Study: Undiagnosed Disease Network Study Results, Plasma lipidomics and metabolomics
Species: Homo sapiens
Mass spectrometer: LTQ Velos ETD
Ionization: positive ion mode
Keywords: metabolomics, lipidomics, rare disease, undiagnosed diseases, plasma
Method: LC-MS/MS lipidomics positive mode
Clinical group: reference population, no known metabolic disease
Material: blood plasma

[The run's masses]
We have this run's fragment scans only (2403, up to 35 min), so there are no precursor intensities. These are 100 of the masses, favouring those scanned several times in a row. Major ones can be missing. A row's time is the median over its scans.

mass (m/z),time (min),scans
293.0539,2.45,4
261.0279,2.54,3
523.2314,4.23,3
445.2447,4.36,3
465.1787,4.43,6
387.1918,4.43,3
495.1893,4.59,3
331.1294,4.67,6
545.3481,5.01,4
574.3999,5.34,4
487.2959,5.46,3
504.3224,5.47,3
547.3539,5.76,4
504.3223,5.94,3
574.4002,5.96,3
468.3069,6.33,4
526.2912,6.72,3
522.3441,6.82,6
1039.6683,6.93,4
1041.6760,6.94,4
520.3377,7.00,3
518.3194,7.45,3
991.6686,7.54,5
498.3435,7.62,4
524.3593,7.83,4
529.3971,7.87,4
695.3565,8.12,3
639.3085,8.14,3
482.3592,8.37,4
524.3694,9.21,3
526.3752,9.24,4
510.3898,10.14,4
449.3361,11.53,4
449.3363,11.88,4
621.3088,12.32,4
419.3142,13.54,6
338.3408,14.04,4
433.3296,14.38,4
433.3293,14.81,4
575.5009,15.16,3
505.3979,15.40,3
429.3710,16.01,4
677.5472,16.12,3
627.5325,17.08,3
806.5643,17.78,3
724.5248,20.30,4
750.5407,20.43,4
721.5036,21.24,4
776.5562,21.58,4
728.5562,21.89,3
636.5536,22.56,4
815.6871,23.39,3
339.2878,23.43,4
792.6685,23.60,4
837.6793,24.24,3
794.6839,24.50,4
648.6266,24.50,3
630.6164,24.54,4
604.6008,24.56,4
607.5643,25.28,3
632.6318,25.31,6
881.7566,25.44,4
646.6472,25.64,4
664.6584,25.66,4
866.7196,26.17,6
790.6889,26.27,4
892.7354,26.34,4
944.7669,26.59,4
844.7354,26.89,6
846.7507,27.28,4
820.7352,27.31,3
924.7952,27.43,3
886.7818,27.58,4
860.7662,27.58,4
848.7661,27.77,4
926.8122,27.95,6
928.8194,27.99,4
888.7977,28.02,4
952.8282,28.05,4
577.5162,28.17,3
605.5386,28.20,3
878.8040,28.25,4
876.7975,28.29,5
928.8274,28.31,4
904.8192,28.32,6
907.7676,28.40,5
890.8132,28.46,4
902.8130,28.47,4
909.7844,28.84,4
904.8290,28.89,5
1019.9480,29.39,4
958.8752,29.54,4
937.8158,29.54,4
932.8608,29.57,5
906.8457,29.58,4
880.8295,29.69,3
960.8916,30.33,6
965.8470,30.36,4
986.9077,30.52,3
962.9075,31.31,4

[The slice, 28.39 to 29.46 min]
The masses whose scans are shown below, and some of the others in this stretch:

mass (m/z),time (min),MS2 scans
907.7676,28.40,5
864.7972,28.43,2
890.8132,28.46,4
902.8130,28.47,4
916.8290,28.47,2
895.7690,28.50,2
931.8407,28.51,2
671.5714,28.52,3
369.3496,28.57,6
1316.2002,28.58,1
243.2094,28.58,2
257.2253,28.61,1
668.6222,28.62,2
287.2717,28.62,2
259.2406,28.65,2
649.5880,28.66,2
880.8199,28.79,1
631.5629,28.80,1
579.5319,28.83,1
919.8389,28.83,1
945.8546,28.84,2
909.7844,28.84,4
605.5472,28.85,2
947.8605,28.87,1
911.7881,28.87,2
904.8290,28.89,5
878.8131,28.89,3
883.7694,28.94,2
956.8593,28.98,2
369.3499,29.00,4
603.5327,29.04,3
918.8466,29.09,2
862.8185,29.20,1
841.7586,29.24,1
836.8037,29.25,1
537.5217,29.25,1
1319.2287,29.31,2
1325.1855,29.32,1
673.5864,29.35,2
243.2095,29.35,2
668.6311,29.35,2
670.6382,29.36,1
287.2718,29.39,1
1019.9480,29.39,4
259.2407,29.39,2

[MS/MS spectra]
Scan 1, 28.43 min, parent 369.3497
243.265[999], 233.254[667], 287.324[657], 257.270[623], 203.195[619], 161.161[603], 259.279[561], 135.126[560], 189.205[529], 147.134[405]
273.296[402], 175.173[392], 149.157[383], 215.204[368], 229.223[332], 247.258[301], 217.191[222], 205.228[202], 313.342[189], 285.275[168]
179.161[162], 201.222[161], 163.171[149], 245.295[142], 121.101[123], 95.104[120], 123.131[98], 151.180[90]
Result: Ion formula probably C27H45+. A better scan would help confirm this. Some main peaks are unassigned, so the spectrum may be mixed.

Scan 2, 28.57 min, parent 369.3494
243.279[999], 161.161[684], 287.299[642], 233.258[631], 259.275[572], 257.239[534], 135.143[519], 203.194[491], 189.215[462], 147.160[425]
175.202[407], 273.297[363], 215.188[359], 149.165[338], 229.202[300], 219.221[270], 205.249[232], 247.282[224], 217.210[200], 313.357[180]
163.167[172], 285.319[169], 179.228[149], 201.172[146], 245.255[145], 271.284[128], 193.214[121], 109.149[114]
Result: Ion formula probably C27H45+. A better scan would help confirm this. Some main peaks are unassigned, so the spectrum may be mixed.

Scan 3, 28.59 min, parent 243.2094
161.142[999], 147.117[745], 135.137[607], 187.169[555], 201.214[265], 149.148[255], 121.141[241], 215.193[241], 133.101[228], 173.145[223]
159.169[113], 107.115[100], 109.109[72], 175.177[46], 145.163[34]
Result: Small ions: 147.117 C11H15+, 133.101 C10H13+. No confident formula. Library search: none.

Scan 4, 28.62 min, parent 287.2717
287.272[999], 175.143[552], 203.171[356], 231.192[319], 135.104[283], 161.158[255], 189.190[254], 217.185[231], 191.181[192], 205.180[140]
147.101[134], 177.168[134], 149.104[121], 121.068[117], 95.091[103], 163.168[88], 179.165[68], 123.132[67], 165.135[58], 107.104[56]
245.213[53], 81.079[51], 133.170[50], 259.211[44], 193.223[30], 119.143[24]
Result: Ion formula C21H35+; adduct and structure open. A better scan would help confirm this. Some main peaks are unassigned, so the spectrum may be mixed.

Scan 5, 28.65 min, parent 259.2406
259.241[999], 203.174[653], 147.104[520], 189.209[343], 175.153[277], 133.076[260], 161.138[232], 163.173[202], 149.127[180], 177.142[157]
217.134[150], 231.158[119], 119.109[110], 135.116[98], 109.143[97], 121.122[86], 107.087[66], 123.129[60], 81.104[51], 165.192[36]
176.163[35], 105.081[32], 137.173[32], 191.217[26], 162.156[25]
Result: Ion formula C19H31+; adduct and structure open. A better scan would help confirm this. Some main peaks are unassigned, so the spectrum may be mixed.

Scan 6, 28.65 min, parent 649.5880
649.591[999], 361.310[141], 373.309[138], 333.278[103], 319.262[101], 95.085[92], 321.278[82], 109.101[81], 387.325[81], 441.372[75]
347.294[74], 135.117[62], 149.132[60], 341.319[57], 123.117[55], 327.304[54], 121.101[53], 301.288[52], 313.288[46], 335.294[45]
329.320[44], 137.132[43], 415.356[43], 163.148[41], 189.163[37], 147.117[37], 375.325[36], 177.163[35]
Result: A weak lead: CE 18:2, C45H76O2, [M+H]+.
Annotated peaks: 95.085 = C7H11+; 109.101 = C8H13+; 121.101 = C9H13+; 123.117 = C9H15+; 135.117 = C10H15+; 137.132 = C10H17+; 147.117 = C11H15+; 149.132 = C11H17+; 163.148 = C12H19+; 177.163 = C13H21+; 189.163 = C14H21+; 301.288 = C22H37+; 313.288 = C23H37+; 319.262 = C21H35O2+; 321.278 = C21H37O2+; 327.304 = C24H39+; 329.320 = C24H41+; 333.278 = C22H37O2+; 335.294 = C22H39O2+; 341.319 = C25H41+; 347.294 = C23H39O2+; 361.310 = C24H41O2+; 373.309 = C25H41O2+; 375.325 = C25H43O2+; 387.325 = C26H43O2+; 415.356 = C28H47O2+; 441.372 = C30H49O2+; 649.591 = C45H77O2+ (precursor)

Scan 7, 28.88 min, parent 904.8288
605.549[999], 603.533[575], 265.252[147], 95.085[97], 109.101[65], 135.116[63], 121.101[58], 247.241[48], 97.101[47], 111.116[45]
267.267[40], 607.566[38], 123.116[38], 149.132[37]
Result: Level 3: TG 54:2 | C57H106O6 | [M+NH4]+.
Annotated peaks: 95.085 = C7H11+; 97.101 = C7H13+; 109.101 = C8H13+; 111.116 = C8H15+; 121.101 = C9H13+; 135.116 = C10H15+; 247.241 = C18H31+; 265.252 = C18H33O+; 267.267 = C18H35O+; 603.533 = C39H71O4+; 605.549 = C39H73O4+

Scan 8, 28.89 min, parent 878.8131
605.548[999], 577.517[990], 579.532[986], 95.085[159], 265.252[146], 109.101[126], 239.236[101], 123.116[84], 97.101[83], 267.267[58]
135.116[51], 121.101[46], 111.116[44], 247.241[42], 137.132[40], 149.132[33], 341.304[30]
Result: Level 3: TG 52:1 | C55H104O6 | [M+NH4]+.
Annotated peaks: 95.085 = C7H11+; 97.101 = C7H13+; 109.101 = C8H13+; 111.116 = C8H15+; 121.101 = C9H13+; 123.116 = C9H15+; 135.116 = C10H15+; 137.132 = C10H17+; 239.236 = C16H31O+; 247.241 = C18H31+; 265.252 = C18H33O+; 267.267 = C18H35O+; 577.517 = C37H69O4+; 579.532 = C37H71O4+; 605.548 = C39H73O4+

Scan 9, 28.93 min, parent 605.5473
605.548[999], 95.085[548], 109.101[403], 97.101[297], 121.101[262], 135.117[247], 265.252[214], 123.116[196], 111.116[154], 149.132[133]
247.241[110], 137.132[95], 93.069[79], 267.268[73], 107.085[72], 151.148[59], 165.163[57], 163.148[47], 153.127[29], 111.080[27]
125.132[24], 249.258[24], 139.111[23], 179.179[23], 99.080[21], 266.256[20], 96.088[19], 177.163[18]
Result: Ion formula C39H73O4+; adduct and structure open. Likely class: Glycerolipids.
Annotated peaks: 93.069 = C7H9+; 95.085 = C7H11+; 97.101 = C7H13+; 107.085 = C8H11+; 109.101 = C8H13+; 111.080 = C7H11O+; 111.116 = C8H15+; 121.101 = C9H13+; 123.116 = C9H15+; 125.132 = C9H17+; 135.117 = C10H15+; 137.132 = C10H17+; 139.111 = C9H15O+; 149.132 = C11H17+; 151.148 = C11H19+; 153.127 = C10H17O+; 163.148 = C12H19+; 165.163 = C12H21+; 179.179 = C13H23+; 247.241 = C18H31+; 265.252 = C18H33O+; 267.268 = C18H35O+; 605.548 = C39H73O4+ (precursor)

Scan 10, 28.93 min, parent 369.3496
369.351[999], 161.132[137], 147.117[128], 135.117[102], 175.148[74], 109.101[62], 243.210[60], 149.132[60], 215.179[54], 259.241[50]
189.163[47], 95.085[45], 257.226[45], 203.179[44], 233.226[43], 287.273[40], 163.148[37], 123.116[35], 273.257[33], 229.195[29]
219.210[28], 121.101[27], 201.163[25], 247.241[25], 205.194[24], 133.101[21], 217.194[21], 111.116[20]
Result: Ion formula C27H45+; adduct and structure open. Likely class: Steroids and steroid derivatives.
Annotated peaks: 95.085 = C7H11+; 109.101 = C8H13+; 111.116 = C8H15+; 121.101 = C9H13+; 123.116 = C9H15+; 133.101 = C10H13+; 135.117 = C10H15+; 147.117 = C11H15+; 149.132 = C11H17+; 161.132 = C12H17+; 163.148 = C12H19+; 175.148 = C13H19+; 189.163 = C14H21+; 201.163 = C15H21+; 203.179 = C15H23+; 205.194 = C15H25+; 215.179 = C16H23+; 217.194 = C16H25+; 219.210 = C16H27+; 229.195 = C17H25+; 233.226 = C17H29+; 243.210 = C18H27+; 247.241 = C18H31+; 257.226 = C19H29+; 259.241 = C19H31+; 273.257 = C20H33+; 287.273 = C21H35+; 369.351 = C27H45+ (precursor)

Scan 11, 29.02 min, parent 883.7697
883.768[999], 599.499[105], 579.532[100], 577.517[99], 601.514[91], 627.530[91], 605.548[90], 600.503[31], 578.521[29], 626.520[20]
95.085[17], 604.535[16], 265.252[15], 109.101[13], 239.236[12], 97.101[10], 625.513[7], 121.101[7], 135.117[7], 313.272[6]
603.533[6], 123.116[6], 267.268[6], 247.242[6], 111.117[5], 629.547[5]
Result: Elutes with scan 8, and together they fit one molecule, C55H104O6, as [M+NH4]+ there and [M+Na]+ here. The ion is then C55H104NaO6+.
Annotated peaks: 95.085 = C7H11+; 97.101 = C7H13+; 109.101 = C8H13+; 111.117 = C8H15+; 121.101 = C9H13+; 123.116 = C9H15+; 135.117 = C10H15+; 239.236 = C16H31O+; 247.242 = C18H31+; 265.252 = C18H33O+; 267.268 = C18H35O+; 313.272 = C19H37O3+; 599.499 = C37H68NaO4+; 601.514 = C37H70NaO4+; 603.533 = C39H71O4+; 625.513 = C39H70NaO4+; 627.530 = C39H72NaO4+; 883.768 = C55H104NaO6+ (precursor)

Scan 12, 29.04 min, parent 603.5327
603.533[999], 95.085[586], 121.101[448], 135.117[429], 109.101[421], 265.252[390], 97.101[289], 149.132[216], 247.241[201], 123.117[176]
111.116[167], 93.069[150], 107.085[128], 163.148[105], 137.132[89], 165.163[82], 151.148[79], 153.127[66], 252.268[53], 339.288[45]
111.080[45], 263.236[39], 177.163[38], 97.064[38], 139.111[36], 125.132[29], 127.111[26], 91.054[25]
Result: Ion formula C39H71O4+; adduct and structure open. Likely class: Glycerolipids.
Annotated peaks: 91.054 = C7H7+; 93.069 = C7H9+; 95.085 = C7H11+; 97.064 = C6H9O+; 97.101 = C7H13+; 107.085 = C8H11+; 109.101 = C8H13+; 111.080 = C7H11O+; 111.116 = C8H15+; 121.101 = C9H13+; 123.117 = C9H15+; 125.132 = C9H17+; 127.111 = C8H15O+; 135.117 = C10H15+; 137.132 = C10H17+; 139.111 = C9H15O+; 149.132 = C11H17+; 151.148 = C11H19+; 153.127 = C10H17O+; 163.148 = C12H19+; 165.163 = C12H21+; 177.163 = C13H21+; 247.241 = C18H31+; 263.236 = C18H31O+; 265.252 = C18H33O+; 339.288 = C21H39O3+; 603.533 = C39H71O4+ (precursor)

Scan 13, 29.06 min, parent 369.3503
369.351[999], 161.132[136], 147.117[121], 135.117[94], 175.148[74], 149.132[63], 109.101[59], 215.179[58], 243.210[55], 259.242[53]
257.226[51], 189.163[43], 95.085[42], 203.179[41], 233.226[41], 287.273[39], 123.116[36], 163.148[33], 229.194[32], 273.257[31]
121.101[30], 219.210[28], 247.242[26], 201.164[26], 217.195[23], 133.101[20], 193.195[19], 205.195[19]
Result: Ion formula C27H45+; adduct and structure open. Likely class: Steroids and steroid derivatives.
Annotated peaks: 95.085 = C7H11+; 109.101 = C8H13+; 121.101 = C9H13+; 123.116 = C9H15+; 133.101 = C10H13+; 135.117 = C10H15+; 147.117 = C11H15+; 149.132 = C11H17+; 161.132 = C12H17+; 163.148 = C12H19+; 175.148 = C13H19+; 189.163 = C14H21+; 193.195 = C14H25+; 201.164 = C15H21+; 203.179 = C15H23+; 205.195 = C15H25+; 215.179 = C16H23+; 217.195 = C16H25+; 219.210 = C16H27+; 229.194 = C17H25+; 233.226 = C17H29+; 243.210 = C18H27+; 247.242 = C18H31+; 257.226 = C19H29+; 259.242 = C19H31+; 273.257 = C20H33+; 287.273 = C21H35+; 369.351 = C27H45+ (precursor)

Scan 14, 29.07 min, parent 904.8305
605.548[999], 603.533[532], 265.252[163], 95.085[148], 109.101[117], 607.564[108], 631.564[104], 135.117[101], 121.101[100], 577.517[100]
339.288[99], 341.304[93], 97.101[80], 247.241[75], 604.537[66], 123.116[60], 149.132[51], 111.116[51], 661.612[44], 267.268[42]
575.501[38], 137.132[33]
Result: triacylglycerol; TG 54:2; C57H106O6; [M+NH4]+.
Annotated peaks: 95.085 = C7H11+; 97.101 = C7H13+; 109.101 = C8H13+; 111.116 = C8H15+; 121.101 = C9H13+; 123.116 = C9H15+; 135.117 = C10H15+; 149.132 = C11H17+; 247.241 = C18H31+; 265.252 = C18H33O+; 267.268 = C18H35O+; 339.288 = C21H39O3+; 341.304 = C21H41O3+; 577.517 = C37H69O4+; 603.533 = C39H71O4+; 605.548 = C39H73O4+; 607.564 = C39H75O4+; 631.564 = C41H75O4+; 661.612 = C43H81O4+

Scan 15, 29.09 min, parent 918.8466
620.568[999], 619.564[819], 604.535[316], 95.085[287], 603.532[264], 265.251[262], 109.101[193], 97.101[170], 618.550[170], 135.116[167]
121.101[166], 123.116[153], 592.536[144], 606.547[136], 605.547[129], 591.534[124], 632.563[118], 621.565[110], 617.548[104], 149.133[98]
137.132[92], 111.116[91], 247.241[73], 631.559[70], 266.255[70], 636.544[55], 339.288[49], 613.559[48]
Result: triacylglycerol; TG 55:2; C58H108O6; [M+NH4]+.
Annotated peaks: 95.085 = C7H11+; 97.101 = C7H13+; 109.101 = C8H13+; 111.116 = C8H15+; 121.101 = C9H13+; 123.116 = C9H15+; 135.116 = C10H15+; 137.132 = C10H17+; 149.133 = C11H17+; 247.241 = C18H31+; 265.251 = C18H33O+; 339.288 = C21H39O3+; 591.534 = C38H71O4+; 603.532 = C39H71O4+; 605.547 = C39H73O4+; 617.548 = C40H73O4+; 619.564 = C40H75O4+

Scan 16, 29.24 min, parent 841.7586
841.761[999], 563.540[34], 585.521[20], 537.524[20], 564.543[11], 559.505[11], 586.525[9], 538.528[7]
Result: Likely formula C53H102O5 ([M+Na]+, ion C53H102NaO5+). Likely class: Glycerolipids.
Annotated peaks: 537.524 = C35H69O3+; 563.540 = C37H71O3+; 585.521 = C37H70NaO3+; 841.761 = C53H102NaO5+ (precursor)

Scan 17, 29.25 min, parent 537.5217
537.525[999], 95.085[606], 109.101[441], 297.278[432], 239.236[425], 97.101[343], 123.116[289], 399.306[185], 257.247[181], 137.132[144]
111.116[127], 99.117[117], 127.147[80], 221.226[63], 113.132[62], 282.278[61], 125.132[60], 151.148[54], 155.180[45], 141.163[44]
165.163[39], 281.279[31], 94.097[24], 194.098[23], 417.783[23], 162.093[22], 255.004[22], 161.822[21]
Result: Tentative formulas, best first: C35H69O3+, score 0.87. The first would be C35H68O3 as [M+H]+. Assuming C35H69O3+: assigned product ions: 297.278 C19H37O2+, 257.247 C16H33O2+, 239.236 C16H31O+, 221.226 C16H29+, 165.163 C12H21+, 155.180 C11H23+, 151.148 C11H19+, 141.163 C10H21+, 137.132 C10H17+, 127.147 C9H19+, 125.132 C9H17+, 123.116 C9H15+, 113.132 C8H17+, 111.116 C8H15+, 109.101 C8H13+, 99.117 C7H15+, 97.101 C7H13+, 95.085 C7H11+. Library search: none.

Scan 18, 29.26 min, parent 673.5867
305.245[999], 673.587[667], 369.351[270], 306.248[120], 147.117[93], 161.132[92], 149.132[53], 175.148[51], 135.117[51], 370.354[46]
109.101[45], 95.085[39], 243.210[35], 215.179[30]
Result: Likely formula C45H78O2 ([M+Na]+, ion C45H78NaO2+). Likely class: Steroids and steroid derivatives.
Annotated peaks: 109.101 = C8H13+; 135.117 = C10H15+; 147.117 = C11H15+; 149.132 = C11H17+; 161.132 = C12H17+; 175.148 = C13H19+; 305.245 = C18H34NaO2+; 369.351 = C27H45+; 673.587 = C45H78NaO2+ (precursor)

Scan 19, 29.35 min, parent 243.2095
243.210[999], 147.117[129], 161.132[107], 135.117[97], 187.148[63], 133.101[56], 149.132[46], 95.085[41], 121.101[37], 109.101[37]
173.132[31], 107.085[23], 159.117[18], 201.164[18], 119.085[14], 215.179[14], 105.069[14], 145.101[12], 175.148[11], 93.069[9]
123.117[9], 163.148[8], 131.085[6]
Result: Ion formula C18H27+; adduct and structure open.
Annotated peaks: 93.069 = C7H9+; 95.085 = C7H11+; 105.069 = C8H9+; 107.085 = C8H11+; 109.101 = C8H13+; 119.085 = C9H11+; 121.101 = C9H13+; 123.117 = C9H15+; 131.085 = C10H11+; 133.101 = C10H13+; 135.117 = C10H15+; 145.101 = C11H13+; 147.117 = C11H15+; 149.132 = C11H17+; 159.117 = C12H15+; 161.132 = C12H17+; 163.148 = C12H19+; 173.132 = C13H17+; 175.148 = C13H19+; 187.148 = C14H19+; 201.164 = C15H21+; 215.179 = C16H23+; 243.210 = C18H27+ (precursor)

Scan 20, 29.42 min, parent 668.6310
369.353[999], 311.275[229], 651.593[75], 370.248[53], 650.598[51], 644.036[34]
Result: Elutes with scan 18, and the two masses fit one molecule, C45H78O2, as [M+Na]+ there and [M+NH4]+ here. Lipid: CE 18:1 (C45H78O2, [M+NH4]+).

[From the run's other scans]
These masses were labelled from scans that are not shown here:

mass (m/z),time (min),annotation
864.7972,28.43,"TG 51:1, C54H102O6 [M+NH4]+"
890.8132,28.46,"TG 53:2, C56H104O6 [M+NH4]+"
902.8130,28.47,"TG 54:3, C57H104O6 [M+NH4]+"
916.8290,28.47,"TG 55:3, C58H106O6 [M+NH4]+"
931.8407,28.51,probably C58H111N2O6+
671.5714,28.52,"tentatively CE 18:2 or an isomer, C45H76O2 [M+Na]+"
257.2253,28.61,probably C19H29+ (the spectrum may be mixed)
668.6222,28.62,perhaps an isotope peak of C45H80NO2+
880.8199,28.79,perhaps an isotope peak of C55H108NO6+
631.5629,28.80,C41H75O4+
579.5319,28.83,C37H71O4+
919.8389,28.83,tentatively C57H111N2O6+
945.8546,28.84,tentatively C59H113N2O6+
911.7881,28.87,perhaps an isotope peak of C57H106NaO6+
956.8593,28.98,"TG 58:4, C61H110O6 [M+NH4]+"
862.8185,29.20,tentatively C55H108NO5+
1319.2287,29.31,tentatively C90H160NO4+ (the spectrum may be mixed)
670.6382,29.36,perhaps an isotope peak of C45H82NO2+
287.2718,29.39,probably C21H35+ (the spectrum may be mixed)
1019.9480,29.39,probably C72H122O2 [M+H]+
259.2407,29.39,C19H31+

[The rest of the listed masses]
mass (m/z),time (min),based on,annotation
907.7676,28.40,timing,probably [M+Na]+ of the molecule that gives 902.8130 (TG 54:3)
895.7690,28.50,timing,probably [M+Na]+ of the molecule that gives 890.8132 (TG 53:2)
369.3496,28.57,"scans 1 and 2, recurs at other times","tentatively C27H45+ (the spectrum may be mixed) (perhaps background, or a peak's tail)"
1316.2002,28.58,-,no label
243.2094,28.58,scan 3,no label
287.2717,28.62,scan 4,probably C21H35+ (the spectrum may be mixed)
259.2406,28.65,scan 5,probably C19H31+ (the spectrum may be mixed)
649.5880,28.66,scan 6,"tentatively CE 18:2, C45H76O2 [M+H]+"
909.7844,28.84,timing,probably [M+Na]+ of the molecule that gives 904.8290 (TG 54:2)
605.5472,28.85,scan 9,C39H73O4+
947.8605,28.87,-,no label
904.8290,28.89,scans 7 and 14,"TG 54:2, C57H106O6 [M+NH4]+"
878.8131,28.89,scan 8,"TG 52:1, C55H104O6 [M+NH4]+"
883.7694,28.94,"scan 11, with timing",probably [M+Na]+ of the molecule that gives 878.8131 (TG 52:1)
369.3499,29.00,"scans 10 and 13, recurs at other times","C27H45+ (perhaps background, or a peak's tail)"
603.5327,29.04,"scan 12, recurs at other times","C39H71O4+ (perhaps background, or a peak's tail)"
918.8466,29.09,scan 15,"TG 55:2, C58H108O6 [M+NH4]+"
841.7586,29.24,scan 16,probably C53H102O5 [M+Na]+
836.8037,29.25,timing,probably [M+NH4]+ of the molecule that gives 841.7586 (C53H102O5)
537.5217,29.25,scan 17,no label
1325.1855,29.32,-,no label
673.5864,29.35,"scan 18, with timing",probably [M+Na]+ of the molecule that gives 668.6311 (CE 18:1)
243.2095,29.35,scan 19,C18H27+
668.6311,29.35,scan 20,"CE 18:1, C45H78O2 [M+NH4]+"

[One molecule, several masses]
- At 28.46 min, 2 masses probably come from one molecule, TG 53:2 (C56H104O6): 890.8132 [M+NH4]+ and 895.7690 [M+Na]+.
- At 28.47 min, 2 masses probably come from one molecule, TG 54:3 (C57H104O6): 902.8130 [M+NH4]+ and 907.7676 [M+Na]+.
- At 28.89 min, 2 masses probably come from one molecule, TG 54:2 (C57H106O6): 904.8290 [M+NH4]+ and 909.7844 [M+Na]+.
- At 28.89 min, 2 masses probably come from one molecule, TG 52:1 (C55H104O6): 878.8131 [M+NH4]+ and 883.7694 [M+Na]+.
- At 29.24 min, 2 masses probably come from one molecule, C53H102O5: 841.7586 [M+Na]+ and 836.8037 [M+NH4]+.
- At 29.35 min, 2 masses probably come from one molecule, CE 18:1 (C45H78O2): 668.6311 [M+NH4]+ and 673.5864 [M+Na]+.